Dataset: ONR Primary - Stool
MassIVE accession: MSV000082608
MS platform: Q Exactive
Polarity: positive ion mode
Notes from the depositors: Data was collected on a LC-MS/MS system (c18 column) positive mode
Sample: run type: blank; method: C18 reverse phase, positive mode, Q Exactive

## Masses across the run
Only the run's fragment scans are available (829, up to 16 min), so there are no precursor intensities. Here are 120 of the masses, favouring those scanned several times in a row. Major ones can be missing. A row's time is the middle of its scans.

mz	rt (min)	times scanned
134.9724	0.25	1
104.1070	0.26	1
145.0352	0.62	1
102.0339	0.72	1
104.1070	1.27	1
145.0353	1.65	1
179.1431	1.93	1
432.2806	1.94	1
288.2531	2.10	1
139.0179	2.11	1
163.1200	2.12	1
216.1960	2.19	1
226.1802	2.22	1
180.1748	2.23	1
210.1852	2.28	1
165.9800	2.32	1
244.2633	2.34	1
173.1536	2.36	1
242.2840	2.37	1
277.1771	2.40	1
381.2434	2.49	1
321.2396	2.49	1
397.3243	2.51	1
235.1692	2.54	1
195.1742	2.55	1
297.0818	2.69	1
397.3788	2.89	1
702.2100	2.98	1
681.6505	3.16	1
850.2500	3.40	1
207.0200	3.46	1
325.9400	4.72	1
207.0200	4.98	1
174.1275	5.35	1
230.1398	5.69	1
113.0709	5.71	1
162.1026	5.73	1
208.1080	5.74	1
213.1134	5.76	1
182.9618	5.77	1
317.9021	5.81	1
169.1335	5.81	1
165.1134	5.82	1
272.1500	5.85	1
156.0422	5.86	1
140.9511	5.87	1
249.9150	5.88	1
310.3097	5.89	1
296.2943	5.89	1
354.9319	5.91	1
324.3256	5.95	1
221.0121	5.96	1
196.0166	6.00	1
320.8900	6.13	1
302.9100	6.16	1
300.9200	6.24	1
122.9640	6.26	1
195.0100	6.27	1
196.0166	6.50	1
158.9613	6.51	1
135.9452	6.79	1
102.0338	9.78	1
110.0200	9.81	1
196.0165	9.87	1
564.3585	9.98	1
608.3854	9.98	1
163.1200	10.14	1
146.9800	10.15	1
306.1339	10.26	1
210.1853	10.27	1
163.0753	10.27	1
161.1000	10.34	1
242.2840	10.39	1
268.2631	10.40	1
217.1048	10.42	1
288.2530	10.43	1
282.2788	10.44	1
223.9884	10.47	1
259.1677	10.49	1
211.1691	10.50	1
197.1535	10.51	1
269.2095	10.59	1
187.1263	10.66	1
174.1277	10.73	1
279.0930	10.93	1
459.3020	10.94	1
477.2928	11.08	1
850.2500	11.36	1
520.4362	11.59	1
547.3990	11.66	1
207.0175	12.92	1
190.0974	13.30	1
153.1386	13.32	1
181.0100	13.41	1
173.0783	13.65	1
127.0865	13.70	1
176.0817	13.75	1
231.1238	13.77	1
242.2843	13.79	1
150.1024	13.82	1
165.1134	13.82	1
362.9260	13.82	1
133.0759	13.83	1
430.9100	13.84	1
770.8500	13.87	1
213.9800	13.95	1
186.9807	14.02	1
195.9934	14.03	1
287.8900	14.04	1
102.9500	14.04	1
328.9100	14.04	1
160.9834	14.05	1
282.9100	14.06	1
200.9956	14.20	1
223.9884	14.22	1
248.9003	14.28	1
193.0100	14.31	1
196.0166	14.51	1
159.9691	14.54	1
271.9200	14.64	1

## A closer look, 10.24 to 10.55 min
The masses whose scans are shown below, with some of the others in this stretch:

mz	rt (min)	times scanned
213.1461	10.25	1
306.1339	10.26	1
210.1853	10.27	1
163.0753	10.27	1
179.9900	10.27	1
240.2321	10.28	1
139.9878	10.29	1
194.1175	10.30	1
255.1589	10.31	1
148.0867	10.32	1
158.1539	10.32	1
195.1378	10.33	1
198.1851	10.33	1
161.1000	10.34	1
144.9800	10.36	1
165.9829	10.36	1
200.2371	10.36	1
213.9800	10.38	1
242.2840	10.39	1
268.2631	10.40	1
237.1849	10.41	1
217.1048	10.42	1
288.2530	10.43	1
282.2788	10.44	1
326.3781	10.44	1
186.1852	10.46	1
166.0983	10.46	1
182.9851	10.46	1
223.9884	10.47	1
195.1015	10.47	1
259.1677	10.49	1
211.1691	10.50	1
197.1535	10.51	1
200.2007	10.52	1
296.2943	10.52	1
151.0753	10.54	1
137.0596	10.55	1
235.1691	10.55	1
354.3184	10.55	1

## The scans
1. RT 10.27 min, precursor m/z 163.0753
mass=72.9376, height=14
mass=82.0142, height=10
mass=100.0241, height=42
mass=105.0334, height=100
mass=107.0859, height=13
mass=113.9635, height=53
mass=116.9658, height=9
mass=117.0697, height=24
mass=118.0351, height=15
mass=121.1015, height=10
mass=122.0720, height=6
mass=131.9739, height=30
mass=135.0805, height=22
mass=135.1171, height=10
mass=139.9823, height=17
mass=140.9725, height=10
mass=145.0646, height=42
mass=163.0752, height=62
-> C10H11O2+; most likely C10H10O2 as [M+H]+. No structure assigned.
Possible structures for C10H10O2 [M+H]+ (probability): 32% Benzoylacetone, CC(=O)CC(=O)c1ccccc1; 11% 4-methyl-3-phenyloxetan-2-one, CC1OC(=O)C1c1ccccc1; 4% tricyclo[5.2.1.02,6]dec-4-ene-3,10-dione, O=C1C2CCC1C1C(=O)C=CC21; 53% none of these
Assigned peaks: 105.0334 C7H5O+ (C3H6O lost); 107.0859 C8H11+ (C2O2 lost); 117.0697 C9H9+ (CH2O2 lost); 135.0805 C9H11O+ (CO lost); 145.0646 C10H9O+ (H2O lost); 163.0752 precursor

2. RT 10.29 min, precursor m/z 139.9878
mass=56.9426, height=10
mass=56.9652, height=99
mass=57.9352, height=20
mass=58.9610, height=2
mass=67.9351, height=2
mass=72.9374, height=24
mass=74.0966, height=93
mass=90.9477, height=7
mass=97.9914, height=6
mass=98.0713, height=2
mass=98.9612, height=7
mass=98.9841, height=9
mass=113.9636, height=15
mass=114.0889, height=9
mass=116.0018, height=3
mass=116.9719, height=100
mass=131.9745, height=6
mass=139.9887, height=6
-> Likely inorganic or metal-containing ion.

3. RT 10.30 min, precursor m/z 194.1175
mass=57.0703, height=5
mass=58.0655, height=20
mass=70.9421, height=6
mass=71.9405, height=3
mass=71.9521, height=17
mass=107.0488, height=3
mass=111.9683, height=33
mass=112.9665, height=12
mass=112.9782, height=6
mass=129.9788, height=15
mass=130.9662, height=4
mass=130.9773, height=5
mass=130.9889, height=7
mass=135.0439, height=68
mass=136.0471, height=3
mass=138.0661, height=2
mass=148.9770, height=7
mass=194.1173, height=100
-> C11H16NO2+; most likely C11H16NO2 as [M]+. No structure assigned.

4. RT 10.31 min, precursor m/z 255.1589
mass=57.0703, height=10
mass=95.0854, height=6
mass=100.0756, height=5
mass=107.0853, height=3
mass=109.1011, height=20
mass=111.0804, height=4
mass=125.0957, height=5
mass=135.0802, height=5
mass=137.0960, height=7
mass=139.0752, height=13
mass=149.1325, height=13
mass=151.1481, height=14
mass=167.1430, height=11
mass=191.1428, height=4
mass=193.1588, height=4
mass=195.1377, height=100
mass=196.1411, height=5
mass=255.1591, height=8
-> Composition C14H23O4+; not identified further.
Assigned peaks: 57.0703 C4H9+ (C10H14O4 lost); 95.0854 C7H11+ (C7H12O4 lost); 109.1011 C8H13+ (C6H10O4 lost); 111.0804 C7H11O+ (C7H12O3 lost); 125.0957 C8H13O+ (C6H10O3 lost); 135.0802 C9H11O+ (C5H12O3 lost); 137.0960 C9H13O+ (C5H10O3 lost); 139.0752 C8H11O2+ (C6H12O2 lost); 149.1325 C11H17+ (C3H6O4 lost); 151.1481 C11H19+ (C3H4O4 lost); 167.1430 C11H19O+ (C3H4O3 lost); 191.1428 C13H19O+ (CH2O2 + H2O lost); 193.1588 C13H21O+ (CH2O3 lost); 195.1377 C12H19O2+ (C2H4O2 lost); 255.1591 precursor

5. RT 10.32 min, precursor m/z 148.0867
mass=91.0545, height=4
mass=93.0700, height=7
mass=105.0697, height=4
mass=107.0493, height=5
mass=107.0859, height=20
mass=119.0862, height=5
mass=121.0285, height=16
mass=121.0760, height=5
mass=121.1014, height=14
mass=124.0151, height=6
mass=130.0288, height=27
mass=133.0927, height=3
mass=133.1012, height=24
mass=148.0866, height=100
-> Best ion formula, uncertain: C8H10N3+. This scan alone may not settle the call.

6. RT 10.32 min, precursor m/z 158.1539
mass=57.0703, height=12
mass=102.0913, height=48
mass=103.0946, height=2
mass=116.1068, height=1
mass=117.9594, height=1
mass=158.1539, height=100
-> C9H20NO+; most likely C9H19NO as [M+H]+. No structure assigned.
Assigned peaks: 57.0703 C4H9+ (C5H11NO lost); 102.0913 C5H12NO+ (C4H8 lost); 158.1539 precursor

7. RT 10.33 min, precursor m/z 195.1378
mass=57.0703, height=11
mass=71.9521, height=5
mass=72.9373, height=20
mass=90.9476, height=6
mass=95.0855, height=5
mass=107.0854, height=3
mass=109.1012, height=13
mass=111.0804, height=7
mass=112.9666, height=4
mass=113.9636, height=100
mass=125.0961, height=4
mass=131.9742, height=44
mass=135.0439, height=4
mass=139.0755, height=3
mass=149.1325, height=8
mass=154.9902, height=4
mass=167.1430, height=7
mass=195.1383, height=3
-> Best ion formula, uncertain: C12H19O2+. Some main peaks are unassigned, so the spectrum may be mixed.

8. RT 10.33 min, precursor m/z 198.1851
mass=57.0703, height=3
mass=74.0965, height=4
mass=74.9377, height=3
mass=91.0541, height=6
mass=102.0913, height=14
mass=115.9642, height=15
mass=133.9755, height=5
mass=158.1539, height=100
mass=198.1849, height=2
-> Best ion formula, uncertain: C12H24NO+.
Assigned peaks: 74.0965 C4H12N+ (C8H12O lost); 91.0541 C7H7+; 102.0913 C5H12NO+ (C7H12 lost); 158.1539 C9H20NO+ (C3H4 lost); 198.1849 precursor

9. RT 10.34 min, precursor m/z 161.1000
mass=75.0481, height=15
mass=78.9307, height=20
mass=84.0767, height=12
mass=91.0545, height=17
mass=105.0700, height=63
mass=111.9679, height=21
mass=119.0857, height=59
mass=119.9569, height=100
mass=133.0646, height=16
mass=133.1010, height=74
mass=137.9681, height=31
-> No formula scored well. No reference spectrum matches.

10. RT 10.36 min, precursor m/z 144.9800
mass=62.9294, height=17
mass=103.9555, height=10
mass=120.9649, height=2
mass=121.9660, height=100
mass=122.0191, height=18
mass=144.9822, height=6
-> Likely inorganic or metal-containing ion.

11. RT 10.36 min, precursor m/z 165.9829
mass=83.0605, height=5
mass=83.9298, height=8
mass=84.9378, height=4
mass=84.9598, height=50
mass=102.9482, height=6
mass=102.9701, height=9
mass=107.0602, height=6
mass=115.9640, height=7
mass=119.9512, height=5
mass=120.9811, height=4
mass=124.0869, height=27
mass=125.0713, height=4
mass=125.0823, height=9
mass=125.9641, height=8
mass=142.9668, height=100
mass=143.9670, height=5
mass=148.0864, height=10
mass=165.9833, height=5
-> No formula scored well. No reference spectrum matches.

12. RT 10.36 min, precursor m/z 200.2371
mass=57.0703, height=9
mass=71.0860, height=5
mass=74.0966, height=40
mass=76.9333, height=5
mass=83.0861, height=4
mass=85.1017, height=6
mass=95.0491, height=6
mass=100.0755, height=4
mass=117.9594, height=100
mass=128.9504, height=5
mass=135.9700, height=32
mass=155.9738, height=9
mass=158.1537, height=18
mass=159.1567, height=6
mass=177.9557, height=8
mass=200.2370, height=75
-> Best ion formula, uncertain: C13H30N+. Some main peaks are unassigned, so the spectrum may be mixed.

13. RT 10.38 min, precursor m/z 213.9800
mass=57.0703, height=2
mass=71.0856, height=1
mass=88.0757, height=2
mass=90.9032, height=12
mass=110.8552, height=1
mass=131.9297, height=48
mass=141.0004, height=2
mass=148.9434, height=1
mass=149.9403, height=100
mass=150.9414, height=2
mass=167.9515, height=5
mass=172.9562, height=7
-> Likely inorganic or metal-containing ion.

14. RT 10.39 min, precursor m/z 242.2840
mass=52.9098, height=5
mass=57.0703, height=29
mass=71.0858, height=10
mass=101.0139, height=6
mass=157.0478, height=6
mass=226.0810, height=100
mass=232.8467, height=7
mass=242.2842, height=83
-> Composition C16H36N+; not identified further.

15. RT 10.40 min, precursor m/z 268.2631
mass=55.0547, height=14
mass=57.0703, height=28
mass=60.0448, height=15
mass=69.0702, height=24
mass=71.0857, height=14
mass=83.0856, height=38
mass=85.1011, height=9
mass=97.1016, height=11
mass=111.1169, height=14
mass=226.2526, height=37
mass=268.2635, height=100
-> Composition C17H34NO+; not identified further.
Assigned peaks: 55.0547 C4H7+; 57.0703 C4H9+; 60.0448 C2H6NO+; 69.0702 C5H9+ (C12H25NO lost); 71.0857 C5H11+ (C12H23NO lost); 83.0856 C6H11+ (C11H23NO lost); 85.1011 C6H13+ (C11H21NO lost); 97.1016 C7H13+ (C10H21NO lost); 111.1169 C8H15+ (C9H19NO lost); 226.2526 C15H32N+ (C2H2O lost); 268.2635 precursor

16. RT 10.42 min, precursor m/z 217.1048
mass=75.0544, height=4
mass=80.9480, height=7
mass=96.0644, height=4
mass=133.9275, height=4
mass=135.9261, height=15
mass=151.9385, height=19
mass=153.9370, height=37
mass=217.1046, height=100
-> Likely inorganic or metal-containing ion.

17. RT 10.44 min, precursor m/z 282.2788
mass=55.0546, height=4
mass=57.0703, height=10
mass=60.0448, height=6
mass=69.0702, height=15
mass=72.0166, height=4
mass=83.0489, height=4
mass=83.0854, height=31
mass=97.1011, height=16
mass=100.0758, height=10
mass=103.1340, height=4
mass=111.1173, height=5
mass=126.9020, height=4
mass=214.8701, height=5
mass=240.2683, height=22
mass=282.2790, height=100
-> Composition C18H36NO+; not identified further.
Assigned peaks: 55.0546 C4H7+; 57.0703 C4H9+; 60.0448 C2H6NO+; 69.0702 C5H9+; 83.0489 C5H7O+ (C13H29N lost); 83.0854 C6H11+ (C12H25NO lost); 97.1011 C7H13+ (C11H23NO lost); 100.0758 C5H10NO+ (C13H26 lost); 111.1173 C8H15+ (C10H21NO lost); 240.2683 C16H34N+ (C2H2O lost); 282.2790 precursor

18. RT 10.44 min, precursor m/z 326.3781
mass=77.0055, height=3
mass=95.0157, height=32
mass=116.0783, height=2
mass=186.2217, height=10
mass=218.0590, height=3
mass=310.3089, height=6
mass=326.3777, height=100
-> Composition C22H48N+; not identified further.

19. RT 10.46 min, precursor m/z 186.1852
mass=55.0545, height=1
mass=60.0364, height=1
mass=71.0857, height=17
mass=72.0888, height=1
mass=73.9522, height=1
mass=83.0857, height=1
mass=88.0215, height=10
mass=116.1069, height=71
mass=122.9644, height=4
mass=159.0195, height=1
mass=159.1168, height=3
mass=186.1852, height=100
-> C11H24NO+; most likely C11H23NO as [M+H]+. No structure assigned.
Possible structures for C11H23NO [M+H]+ (probability): 12% CCC(C)CNC(=O)C(C)C(C)C (in silico); 8% N-[(2S)-2-methylbutyl]hexanamide, CCCCCC(=O)NCC(C)CC; 8% 3-methyl-N-(2-methylbutyl)pentanamide, CCC(C)CNC(=O)CC(C)CC; 7% N-pentylhexanamide, CCCCCNC(=O)CCCCC; 65% none of these
Assigned peaks: 71.0857 C5H11+ (C6H13NO lost); 116.1069 C6H14NO+ (C5H10 lost); 186.1852 precursor

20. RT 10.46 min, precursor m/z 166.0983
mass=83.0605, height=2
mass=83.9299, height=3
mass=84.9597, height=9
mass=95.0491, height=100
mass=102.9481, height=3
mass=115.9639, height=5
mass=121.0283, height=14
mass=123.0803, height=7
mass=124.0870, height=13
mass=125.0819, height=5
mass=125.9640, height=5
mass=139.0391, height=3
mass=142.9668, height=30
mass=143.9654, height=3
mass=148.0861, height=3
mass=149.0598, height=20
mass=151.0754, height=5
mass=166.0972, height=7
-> C8H12N3O+; most likely C8H11N3O as [M+H]+. No structure assigned.
Assigned peaks: 95.0491 C6H7O+ (C2H5N3 lost); 124.0870 C6H10N3+ (C2H2O lost); 166.0972 precursor

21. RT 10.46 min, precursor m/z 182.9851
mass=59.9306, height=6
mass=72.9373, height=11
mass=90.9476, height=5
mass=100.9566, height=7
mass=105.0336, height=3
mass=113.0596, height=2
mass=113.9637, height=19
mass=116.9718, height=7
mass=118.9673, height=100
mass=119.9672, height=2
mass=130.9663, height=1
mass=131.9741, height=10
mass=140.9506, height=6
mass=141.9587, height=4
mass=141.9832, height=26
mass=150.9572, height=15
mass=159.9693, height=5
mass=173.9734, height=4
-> Likely inorganic or metal-containing ion.

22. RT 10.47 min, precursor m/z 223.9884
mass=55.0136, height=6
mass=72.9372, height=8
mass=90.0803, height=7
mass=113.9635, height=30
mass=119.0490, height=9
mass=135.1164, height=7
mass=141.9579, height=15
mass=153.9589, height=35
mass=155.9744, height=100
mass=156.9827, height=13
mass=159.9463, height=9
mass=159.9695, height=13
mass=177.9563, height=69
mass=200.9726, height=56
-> Likely inorganic or metal-containing ion.

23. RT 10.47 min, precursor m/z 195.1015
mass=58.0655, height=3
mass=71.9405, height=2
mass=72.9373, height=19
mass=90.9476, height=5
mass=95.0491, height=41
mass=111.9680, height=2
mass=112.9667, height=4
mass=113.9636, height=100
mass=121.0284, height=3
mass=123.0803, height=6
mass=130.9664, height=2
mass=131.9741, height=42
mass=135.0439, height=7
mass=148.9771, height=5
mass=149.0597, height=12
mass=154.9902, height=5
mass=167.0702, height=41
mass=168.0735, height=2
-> Best ion formula, uncertain: C11H15O3+. Some main peaks are unassigned, so the spectrum may be mixed.

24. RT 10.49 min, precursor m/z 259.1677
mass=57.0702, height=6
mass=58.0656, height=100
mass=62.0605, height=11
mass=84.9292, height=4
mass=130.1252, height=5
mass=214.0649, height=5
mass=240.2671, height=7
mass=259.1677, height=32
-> No formula scored well. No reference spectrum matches.

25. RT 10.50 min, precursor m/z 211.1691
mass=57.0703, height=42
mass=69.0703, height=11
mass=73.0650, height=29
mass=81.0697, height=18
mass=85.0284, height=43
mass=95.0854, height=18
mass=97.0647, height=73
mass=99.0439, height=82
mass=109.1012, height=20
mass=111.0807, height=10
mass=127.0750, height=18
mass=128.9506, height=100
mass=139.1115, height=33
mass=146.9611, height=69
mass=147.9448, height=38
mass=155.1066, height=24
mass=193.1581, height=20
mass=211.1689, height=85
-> C13H23O2+; most likely C13H22O2 as [M+H]+. No structure assigned.
Assigned peaks: 57.0703 C4H9+ (C9H14O2 lost); 69.0703 C5H9+ (C8H14O2 lost); 73.0650 C4H9O+ (C9H14O lost); 81.0697 C6H9+ (C7H14O2 lost); 85.0284 C4H5O2+ (C9H18 lost); 95.0854 C7H11+ (C6H12O2 lost); 97.0647 C6H9O+ (C7H14O lost); 99.0439 C5H7O2+ (C8H16 lost); 109.1012 C8H13+ (C5H10O2 lost); 111.0807 C7H11O+ (C6H12O lost); 127.0750 C7H11O2+ (C6H12 lost); 139.1115 C9H15O+ (C4H8O lost); 155.1066 C9H15O2+ (C4H8 lost); 193.1581 C13H21O+ (H2O lost); 211.1689 precursor

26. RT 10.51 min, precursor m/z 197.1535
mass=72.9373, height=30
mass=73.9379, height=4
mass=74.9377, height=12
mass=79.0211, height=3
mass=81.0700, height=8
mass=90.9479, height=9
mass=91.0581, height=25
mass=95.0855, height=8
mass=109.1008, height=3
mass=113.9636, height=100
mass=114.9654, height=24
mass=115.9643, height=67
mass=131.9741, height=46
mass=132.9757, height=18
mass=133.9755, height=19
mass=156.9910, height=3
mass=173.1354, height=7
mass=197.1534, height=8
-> Likely inorganic or metal-containing ion.

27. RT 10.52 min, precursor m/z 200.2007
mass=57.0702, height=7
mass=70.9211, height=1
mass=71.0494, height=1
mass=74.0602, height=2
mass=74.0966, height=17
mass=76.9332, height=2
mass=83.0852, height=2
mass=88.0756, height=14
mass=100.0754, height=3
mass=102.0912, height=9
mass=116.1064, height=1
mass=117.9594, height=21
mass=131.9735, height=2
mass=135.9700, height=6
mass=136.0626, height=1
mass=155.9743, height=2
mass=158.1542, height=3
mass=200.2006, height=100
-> C12H26NO+; most likely C12H25NO as [M+H]+. No structure assigned. Class: Fatty Acyls.
Possible structures for C12H25NO [M+H]+ (probability): 9% N,N-diethyloctanamide, CCCCCCCC(=O)N(CC)CC; 7% Dodecanamide, CCCCCCCCCCCC(N)=O; 84% none of these
Assigned peaks: 57.0702 C4H9+ (C8H17NO lost); 71.0494 C4H7O+ (C8H19N lost); 74.0602 C3H8NO+ (C9H18 lost); 74.0966 C4H12N+ (C8H14O lost); 83.0852 C6H11+ (C6H15NO lost); 88.0756 C4H10NO+ (C8H16 lost); 100.0754 C5H10NO+ (C7H16 lost); 102.0912 C5H12NO+ (C7H14 lost); 116.1064 C6H14NO+ (C6H12 lost); 158.1542 C9H20NO+ (C3H6 lost); 200.2006 precursor

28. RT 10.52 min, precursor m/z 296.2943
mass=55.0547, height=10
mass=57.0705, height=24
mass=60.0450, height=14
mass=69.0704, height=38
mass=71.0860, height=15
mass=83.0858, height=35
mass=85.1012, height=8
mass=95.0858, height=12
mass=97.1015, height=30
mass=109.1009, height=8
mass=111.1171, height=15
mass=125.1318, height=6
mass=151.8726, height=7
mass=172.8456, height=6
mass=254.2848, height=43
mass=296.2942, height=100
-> Composition C19H38NO+; not identified further.
Assigned peaks: 55.0547 C4H7+; 57.0705 C4H9+; 60.0450 C2H6NO+; 69.0704 C5H9+; 71.0860 C5H11+; 83.0858 C6H11+; 85.1012 C6H13+; 95.0858 C7H11+; 97.1015 C7H13+ (C12H25NO lost); 109.1009 C8H13+ (C11H25NO lost); 111.1171 C8H15+ (C11H23NO lost); 125.1318 C9H17+ (C10H21NO lost); 254.2848 C17H36N+ (C2H2O lost); 296.2942 precursor

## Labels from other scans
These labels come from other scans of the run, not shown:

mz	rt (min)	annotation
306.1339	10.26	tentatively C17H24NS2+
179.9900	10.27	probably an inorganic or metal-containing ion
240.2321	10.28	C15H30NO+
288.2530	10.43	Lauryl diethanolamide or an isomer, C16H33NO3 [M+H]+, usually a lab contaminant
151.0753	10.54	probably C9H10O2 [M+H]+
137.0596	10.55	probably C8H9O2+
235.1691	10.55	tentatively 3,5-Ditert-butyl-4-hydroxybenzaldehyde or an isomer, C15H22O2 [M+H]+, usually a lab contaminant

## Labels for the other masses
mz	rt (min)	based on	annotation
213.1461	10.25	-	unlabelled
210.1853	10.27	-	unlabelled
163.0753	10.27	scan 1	probably C10H10O2 [M+H]+
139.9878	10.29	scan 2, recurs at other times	probably an inorganic or metal-containing ion (perhaps background, or a peak's tail)
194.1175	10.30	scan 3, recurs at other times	probably C11H16NO2 [M]+ (perhaps background, or a peak's tail)
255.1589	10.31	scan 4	C14H23O4+
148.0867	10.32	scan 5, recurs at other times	tentatively C8H10N3+ (perhaps background, or a peak's tail)
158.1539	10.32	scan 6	probably C9H19NO [M+H]+
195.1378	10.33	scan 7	tentatively C12H19O2+ (the spectrum may be mixed)
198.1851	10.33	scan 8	tentatively C12H24NO+
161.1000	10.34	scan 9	unlabelled
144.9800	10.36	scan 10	probably an inorganic or metal-containing ion
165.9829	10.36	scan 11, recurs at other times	unlabelled (perhaps background, or a peak's tail)
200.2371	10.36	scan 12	tentatively C13H30N+ (the spectrum may be mixed)
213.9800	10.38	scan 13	probably an inorganic or metal-containing ion
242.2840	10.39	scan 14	probably C16H36N+
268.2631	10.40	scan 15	C17H34NO+
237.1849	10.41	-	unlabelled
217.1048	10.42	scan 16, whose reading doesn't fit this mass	unlabelled
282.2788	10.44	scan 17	C18H36NO+
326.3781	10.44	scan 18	probably C22H48N+
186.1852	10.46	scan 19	probably C11H23NO [M+H]+
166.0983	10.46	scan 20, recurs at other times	probably C8H11N3O [M+H]+ (perhaps background, or a peak's tail)
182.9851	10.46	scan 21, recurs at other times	probably an inorganic or metal-containing ion (perhaps background, or a peak's tail)
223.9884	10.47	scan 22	probably an inorganic or metal-containing ion
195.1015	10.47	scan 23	tentatively C11H15O3+ (the spectrum may be mixed)
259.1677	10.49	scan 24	unlabelled
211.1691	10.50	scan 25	probably C13H22O2 [M+H]+
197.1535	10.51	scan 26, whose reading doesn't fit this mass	unlabelled
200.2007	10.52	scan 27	probably C12H25NO [M+H]+
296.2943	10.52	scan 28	C19H38NO+
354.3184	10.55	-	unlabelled